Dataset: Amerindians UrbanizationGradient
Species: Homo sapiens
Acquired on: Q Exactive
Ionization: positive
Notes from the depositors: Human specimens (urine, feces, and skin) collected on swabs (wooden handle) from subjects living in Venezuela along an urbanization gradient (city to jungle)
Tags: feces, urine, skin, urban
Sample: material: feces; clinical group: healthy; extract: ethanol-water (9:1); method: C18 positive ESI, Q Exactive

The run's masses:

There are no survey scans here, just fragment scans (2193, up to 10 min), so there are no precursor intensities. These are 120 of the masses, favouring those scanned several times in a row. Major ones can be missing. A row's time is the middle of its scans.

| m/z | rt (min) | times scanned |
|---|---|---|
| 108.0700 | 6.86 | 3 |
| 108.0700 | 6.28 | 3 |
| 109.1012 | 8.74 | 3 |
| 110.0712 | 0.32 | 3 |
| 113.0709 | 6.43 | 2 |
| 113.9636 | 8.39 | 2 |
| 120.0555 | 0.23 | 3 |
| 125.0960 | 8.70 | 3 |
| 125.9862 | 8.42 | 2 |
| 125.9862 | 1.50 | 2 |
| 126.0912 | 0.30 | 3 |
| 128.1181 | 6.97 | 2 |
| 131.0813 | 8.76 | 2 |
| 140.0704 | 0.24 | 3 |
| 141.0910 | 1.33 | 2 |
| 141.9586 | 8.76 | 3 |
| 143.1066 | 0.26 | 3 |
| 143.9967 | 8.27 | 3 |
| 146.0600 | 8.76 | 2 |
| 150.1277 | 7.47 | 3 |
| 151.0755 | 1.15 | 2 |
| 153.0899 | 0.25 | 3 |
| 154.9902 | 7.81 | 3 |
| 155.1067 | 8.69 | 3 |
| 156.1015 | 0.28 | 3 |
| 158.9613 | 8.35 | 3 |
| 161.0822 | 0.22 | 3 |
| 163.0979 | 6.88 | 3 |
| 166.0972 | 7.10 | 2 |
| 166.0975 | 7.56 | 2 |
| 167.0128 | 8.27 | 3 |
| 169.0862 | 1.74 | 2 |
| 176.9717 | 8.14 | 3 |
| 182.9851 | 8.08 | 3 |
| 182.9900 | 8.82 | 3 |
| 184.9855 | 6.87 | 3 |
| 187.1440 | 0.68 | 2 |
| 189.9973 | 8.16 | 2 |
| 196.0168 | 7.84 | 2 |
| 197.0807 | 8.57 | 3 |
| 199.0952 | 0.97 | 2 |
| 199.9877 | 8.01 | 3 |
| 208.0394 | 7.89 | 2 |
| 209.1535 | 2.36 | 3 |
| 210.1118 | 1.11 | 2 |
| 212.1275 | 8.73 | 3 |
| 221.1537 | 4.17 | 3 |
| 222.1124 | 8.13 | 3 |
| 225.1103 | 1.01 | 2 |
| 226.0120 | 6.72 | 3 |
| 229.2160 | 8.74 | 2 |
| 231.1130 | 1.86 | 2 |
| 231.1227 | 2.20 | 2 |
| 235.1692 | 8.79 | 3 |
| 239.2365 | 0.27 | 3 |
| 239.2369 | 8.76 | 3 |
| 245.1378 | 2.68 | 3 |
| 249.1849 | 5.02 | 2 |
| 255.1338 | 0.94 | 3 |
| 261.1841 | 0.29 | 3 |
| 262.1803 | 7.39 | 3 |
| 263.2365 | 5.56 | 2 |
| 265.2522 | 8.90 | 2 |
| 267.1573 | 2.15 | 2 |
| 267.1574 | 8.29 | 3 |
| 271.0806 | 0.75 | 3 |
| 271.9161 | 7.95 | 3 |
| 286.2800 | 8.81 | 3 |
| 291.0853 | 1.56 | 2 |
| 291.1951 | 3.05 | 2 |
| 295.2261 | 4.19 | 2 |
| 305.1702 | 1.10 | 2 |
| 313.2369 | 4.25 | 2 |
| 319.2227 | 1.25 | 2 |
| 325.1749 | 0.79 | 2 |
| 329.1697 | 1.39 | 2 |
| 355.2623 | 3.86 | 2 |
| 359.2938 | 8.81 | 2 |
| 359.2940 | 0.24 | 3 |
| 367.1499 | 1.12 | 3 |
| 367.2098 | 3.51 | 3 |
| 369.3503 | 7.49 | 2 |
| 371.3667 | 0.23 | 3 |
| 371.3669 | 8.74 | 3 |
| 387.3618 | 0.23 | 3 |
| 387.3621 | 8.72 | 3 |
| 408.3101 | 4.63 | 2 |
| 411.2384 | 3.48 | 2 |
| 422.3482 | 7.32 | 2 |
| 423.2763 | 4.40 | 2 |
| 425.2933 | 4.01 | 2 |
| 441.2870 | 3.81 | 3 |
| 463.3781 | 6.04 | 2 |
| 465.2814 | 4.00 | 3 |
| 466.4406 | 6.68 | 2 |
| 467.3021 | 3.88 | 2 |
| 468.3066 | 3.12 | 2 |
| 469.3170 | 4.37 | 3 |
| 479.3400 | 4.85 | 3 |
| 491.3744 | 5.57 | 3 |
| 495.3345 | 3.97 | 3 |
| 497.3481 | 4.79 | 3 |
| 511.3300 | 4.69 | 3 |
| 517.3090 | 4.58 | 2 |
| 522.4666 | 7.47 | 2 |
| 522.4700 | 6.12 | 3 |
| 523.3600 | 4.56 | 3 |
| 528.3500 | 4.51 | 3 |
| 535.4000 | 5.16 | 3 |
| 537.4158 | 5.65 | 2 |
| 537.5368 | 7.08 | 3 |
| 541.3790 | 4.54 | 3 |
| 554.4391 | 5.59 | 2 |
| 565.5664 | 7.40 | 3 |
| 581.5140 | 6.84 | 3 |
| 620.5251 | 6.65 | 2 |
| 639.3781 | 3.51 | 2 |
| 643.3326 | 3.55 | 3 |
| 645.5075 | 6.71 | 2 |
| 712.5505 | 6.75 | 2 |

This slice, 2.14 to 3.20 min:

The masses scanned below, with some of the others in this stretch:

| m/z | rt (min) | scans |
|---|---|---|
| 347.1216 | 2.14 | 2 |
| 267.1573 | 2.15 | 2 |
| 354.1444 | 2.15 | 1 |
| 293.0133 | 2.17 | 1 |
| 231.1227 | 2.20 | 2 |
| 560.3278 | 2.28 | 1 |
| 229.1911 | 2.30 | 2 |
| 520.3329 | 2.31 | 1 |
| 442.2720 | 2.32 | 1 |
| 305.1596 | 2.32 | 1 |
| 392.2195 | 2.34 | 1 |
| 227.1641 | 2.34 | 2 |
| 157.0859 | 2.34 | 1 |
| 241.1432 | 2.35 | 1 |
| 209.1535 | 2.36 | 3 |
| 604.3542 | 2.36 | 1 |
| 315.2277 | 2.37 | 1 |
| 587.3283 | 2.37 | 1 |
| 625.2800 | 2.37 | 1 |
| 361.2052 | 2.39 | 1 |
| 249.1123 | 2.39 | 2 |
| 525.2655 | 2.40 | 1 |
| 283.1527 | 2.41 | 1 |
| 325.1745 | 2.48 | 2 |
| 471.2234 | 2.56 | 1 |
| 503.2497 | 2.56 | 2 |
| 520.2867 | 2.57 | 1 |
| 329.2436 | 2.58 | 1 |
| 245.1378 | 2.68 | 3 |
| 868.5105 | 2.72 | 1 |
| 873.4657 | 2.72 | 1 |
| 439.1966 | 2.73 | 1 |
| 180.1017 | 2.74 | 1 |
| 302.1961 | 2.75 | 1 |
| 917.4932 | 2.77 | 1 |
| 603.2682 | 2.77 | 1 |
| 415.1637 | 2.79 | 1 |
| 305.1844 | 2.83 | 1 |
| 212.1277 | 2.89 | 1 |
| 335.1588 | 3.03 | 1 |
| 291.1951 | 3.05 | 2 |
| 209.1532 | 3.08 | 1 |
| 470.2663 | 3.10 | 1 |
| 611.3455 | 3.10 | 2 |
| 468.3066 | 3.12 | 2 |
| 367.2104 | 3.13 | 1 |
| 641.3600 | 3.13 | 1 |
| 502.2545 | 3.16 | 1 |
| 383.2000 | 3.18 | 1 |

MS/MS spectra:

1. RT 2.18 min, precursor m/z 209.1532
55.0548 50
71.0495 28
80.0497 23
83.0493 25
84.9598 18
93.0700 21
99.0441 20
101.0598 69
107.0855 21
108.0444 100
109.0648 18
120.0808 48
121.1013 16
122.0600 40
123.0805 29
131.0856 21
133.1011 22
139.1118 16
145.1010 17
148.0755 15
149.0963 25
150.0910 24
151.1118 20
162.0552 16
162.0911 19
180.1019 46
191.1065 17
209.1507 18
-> By mass alone: 107.0855 C8H11+, 93.0700 C7H9+, 55.0548 C4H7+.

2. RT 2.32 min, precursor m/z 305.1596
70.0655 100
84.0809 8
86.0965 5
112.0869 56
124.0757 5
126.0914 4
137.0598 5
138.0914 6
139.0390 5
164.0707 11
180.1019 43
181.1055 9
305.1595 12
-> By mass alone: 86.0965 C5H12N+, 84.0809 C5H10N+, 70.0655 C4H8N+.

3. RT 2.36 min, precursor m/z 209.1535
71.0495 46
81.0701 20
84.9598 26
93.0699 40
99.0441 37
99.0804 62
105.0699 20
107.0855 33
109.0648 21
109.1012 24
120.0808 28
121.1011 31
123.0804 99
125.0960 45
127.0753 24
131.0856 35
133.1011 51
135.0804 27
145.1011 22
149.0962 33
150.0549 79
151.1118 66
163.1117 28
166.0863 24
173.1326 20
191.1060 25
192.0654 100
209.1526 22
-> Mass differences fit 2 H2O to 173.1326, C2H6O to 163.1117. By mass alone: 109.1012 C8H13+, 107.0855 C8H11+, 105.0699 C8H9+, 93.0699 C7H9+, 81.0701 C6H9+.

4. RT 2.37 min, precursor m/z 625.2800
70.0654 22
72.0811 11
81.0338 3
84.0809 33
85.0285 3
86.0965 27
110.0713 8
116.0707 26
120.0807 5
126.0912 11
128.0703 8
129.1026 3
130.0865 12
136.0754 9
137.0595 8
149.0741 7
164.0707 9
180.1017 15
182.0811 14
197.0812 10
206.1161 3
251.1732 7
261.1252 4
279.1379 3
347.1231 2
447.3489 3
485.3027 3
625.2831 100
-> By mass alone: 116.0707 C5H10NO2+, 86.0965 C5H12N+, 84.0809 C5H10N+, 72.0811 C4H10N+, 70.0654 C4H8N+.

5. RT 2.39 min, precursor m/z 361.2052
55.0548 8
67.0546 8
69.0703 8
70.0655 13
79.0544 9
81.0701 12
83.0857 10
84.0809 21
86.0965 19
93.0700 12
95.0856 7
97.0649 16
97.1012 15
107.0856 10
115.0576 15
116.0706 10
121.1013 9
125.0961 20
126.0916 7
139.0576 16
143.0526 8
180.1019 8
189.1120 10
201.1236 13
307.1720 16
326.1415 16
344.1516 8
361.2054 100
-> By mass alone: 97.1012 C7H13+, 86.0965 C5H12N+, 84.0809 C5H10N+, 81.0701 C6H9+, 70.0655 C4H8N+.

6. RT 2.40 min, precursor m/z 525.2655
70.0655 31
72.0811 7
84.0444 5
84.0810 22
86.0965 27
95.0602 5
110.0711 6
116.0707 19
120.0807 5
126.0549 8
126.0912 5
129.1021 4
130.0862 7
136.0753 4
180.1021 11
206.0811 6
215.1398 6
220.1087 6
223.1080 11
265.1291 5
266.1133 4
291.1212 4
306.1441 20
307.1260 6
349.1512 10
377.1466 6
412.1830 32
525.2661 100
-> By mass alone: 116.0707 C5H10NO2+, 86.0965 C5H12N+, 84.0810 C5H10N+, 72.0811 C4H10N+, 70.0655 C4H8N+.

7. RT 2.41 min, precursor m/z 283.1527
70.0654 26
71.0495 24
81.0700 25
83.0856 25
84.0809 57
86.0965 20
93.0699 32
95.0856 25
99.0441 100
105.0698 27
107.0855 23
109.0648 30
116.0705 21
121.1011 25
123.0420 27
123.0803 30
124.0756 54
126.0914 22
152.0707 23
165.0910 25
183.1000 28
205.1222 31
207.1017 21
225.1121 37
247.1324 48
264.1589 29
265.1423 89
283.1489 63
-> Mass differences fit H2O to 265.1423, 2 H2O to 247.1324. By mass alone: 105.0698 C8H9+, 93.0699 C7H9+, 84.0809 C5H10N+, 81.0700 C6H9+, 70.0654 C4H8N+.

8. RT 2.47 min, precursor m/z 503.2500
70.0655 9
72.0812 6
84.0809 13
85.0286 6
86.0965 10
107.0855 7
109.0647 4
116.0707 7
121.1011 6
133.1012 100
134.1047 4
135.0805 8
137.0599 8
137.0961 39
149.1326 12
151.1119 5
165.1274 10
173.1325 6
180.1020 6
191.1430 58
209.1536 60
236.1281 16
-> By mass alone: 149.1326 C11H17+, 116.0707 C5H10NO2+, 86.0965 C5H12N+, 84.0809 C5H10N+, 70.0655 C4H8N+.

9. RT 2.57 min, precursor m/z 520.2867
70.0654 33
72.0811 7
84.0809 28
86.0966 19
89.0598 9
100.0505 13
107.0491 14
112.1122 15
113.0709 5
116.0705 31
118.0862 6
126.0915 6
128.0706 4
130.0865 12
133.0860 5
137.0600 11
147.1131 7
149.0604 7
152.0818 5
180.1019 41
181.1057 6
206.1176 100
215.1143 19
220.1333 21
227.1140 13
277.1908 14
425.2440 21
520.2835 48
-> By mass alone: 116.0705 C5H10NO2+, 112.1122 C7H14N+, 86.0966 C5H12N+, 84.0809 C5H10N+, 70.0654 C4H8N+.

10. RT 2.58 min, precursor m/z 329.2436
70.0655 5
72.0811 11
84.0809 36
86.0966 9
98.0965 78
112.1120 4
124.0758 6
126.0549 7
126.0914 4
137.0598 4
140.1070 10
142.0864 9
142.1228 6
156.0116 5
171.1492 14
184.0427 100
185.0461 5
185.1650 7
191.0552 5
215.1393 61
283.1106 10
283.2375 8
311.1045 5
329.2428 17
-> Assigned ions: 215.1393 C10H19N2O3+, 171.1492 C9H19N2O+, 140.1070 C8H14NO+, 98.0965 C6H12N+, 84.0809 C5H10N+, 72.0811 C4H10N+. Tentative composition C17H33N2O4+. Confidence 0.54.

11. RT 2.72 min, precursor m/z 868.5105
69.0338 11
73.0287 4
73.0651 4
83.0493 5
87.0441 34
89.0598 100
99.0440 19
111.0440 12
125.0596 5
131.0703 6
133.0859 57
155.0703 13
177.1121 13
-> By mass alone: 89.0598 C4H9O2+, 87.0441 C4H7O2+.

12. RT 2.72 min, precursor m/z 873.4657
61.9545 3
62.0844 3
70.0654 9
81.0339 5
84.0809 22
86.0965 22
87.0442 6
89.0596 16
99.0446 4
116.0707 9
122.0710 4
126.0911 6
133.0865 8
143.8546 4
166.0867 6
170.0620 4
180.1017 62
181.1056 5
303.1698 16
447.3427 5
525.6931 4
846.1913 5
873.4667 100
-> By mass alone: 116.0707 C5H10NO2+, 89.0596 C4H9O2+, 86.0965 C5H12N+, 84.0809 C5H10N+, 70.0654 C4H8N+.

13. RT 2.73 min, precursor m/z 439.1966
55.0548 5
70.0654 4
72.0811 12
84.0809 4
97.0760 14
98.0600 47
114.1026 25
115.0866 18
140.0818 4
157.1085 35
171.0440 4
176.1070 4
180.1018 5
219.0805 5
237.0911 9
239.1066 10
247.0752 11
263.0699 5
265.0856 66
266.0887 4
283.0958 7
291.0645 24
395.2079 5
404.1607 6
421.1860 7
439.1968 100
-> Mass differences fit H2O to 421.1860. Tentatively NC(N)=NCCCCNC(=O)C1c2cc(C=CC(=O)O)ccc2OC1c1ccc(O)cc1 or a related isomer (C23H26N4O5, [M+H]+). Confidence 0.51.
Structure candidates for C23H26N4O5 [M+H]+, most likely first: NC(N)=NCCCCNC(=O)C1c2cc(C=CC(=O)O)ccc2OC1c1ccc(O)cc1: 0.38 | NC(N)=NCCCCNC(=O)C=Cc1ccc2c(c1)C(C(=O)O)C(c1ccc(O)cc1)O2: 0.07 | N=C(N)NCCCCNC(=O)C1C(=Cc2ccc(O)cc2)C(=O)OC1c1ccc(O)cc1 (in silico): 0.03 | not listed: 0.52

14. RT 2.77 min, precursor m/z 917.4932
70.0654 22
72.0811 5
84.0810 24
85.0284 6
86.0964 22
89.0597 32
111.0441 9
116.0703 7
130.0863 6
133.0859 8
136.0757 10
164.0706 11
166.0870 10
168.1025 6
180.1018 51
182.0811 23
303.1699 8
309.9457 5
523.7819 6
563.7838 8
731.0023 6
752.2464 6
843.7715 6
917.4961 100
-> By mass alone: 116.0703 C5H10NO2+, 89.0597 C4H9O2+, 86.0964 C5H12N+, 84.0810 C5H10N+, 70.0654 C4H8N+.

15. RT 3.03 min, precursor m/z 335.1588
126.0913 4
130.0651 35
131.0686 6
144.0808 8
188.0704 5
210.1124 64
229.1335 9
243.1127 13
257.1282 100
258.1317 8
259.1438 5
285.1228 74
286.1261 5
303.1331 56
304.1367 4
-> Mass differences fit CH4O to 303.1331. Likely formula C17H22N2O5 ([M+H]+, ion C17H23N2O5+). Confidence 0.89.

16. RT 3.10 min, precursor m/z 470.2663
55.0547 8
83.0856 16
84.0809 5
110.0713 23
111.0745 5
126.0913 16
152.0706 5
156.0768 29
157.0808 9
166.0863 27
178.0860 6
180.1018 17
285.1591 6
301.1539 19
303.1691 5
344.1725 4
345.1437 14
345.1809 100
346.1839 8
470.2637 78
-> By mass alone: 83.0856 C6H11+, 55.0547 C4H7+.

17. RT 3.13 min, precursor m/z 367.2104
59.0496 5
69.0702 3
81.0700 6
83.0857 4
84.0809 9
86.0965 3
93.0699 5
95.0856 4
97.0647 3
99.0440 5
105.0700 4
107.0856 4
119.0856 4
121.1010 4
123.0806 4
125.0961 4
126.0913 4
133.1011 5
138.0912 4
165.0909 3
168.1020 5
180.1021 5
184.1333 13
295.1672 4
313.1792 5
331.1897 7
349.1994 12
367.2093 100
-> Mass differences fit H2O to 349.1994, 2 H2O to 331.1897, 3 H2O to 313.1792. By mass alone: 119.0856 C9H11+, 93.0699 C7H9+, 84.0809 C5H10N+, 81.0700 C6H9+, 59.0496 C3H7O+.

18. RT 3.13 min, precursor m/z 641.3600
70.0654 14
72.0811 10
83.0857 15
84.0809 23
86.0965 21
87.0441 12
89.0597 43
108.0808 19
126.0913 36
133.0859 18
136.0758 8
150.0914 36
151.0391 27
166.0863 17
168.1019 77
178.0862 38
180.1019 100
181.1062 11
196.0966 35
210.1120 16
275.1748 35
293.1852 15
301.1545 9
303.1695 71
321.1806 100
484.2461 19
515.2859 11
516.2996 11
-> By mass alone: 108.0808 C7H10N+, 89.0597 C4H9O2+, 86.0965 C5H12N+, 84.0809 C5H10N+, 83.0857 C6H11+.

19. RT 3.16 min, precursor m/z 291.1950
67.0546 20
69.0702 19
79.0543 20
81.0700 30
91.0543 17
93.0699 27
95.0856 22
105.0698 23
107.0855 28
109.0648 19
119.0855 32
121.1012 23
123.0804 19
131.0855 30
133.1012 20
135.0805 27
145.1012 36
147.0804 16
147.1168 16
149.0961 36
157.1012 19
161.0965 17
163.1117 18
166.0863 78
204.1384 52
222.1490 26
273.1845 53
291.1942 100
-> Mass differences fit H2O to 273.1845. By mass alone: 145.1012 C11H13+, 131.0855 C10H11+, 119.0855 C9H11+, 107.0855 C8H11+, 81.0700 C6H9+.

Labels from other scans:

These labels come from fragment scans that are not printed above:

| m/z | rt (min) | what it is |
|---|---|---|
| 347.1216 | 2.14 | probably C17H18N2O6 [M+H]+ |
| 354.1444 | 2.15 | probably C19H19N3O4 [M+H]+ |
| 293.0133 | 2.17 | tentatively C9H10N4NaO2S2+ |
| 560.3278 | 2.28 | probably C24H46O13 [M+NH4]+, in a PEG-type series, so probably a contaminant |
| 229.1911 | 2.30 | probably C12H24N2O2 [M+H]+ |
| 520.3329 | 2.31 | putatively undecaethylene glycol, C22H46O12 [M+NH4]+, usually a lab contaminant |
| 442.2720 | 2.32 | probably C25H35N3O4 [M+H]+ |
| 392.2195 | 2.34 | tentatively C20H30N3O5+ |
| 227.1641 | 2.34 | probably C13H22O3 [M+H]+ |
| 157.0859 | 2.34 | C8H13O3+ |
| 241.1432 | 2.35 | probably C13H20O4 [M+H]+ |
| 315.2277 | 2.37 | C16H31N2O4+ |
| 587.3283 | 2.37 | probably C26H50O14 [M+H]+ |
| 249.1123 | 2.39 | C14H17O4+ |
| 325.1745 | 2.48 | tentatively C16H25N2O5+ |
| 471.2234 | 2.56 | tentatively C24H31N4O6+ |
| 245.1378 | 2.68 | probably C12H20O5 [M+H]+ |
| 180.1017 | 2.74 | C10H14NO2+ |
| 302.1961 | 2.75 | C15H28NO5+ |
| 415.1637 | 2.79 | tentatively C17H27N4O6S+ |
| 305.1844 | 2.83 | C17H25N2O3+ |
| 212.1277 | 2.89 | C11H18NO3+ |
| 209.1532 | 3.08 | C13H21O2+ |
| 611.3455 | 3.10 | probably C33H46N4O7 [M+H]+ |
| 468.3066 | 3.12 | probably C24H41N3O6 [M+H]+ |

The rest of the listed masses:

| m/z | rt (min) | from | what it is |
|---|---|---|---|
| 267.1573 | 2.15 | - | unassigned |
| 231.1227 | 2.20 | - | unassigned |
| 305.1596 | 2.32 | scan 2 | unassigned |
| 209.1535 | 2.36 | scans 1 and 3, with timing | probably [M+H-H2O]+ of the molecule that gives 227.1641 (C13H22O3) |
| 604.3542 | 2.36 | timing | probably [M+NH4]+ of the molecule that gives 587.3283 (C26H50O14) |
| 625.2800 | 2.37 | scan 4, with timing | probably [M+K]+ of the molecule that gives 587.3283 (C26H50O14) |
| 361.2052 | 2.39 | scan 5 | unassigned |
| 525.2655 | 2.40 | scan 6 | unassigned |
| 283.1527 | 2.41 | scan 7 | unassigned |
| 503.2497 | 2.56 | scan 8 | unassigned |
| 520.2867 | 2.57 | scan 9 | unassigned |
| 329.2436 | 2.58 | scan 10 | tentatively C17H33N2O4+ |
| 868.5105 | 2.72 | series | probably an ethoxylated polymer, one of a series 44.026 Da apart in neutral mass |
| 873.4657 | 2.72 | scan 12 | unassigned |
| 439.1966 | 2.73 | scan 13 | tentatively NC(N)=NCCCCNC(=O)C1c2cc(C=CC(=O)O)ccc2OC1c1ccc(O)cc1 or an isomer, C23H26N4O5 [M+H]+ |
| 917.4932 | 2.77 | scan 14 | unassigned |
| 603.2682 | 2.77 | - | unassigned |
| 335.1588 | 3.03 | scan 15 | probably C17H22N2O5 [M+H]+ |
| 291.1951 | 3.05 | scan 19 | unassigned |
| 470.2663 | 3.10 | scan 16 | unassigned |
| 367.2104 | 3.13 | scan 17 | unassigned |
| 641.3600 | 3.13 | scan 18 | unassigned |
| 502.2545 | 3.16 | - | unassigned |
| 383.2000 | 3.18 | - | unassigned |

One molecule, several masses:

- At 2.34 min, 2 masses probably come from one molecule, C13H22O3: 227.1641 [M+H]+ and 209.1535 [M+H-H2O]+.
- At 2.37 min, 3 masses probably come from one molecule, C26H50O14: 587.3283 [M+H]+, 604.3542 [M+NH4]+ and 625.2800 [M+K]+.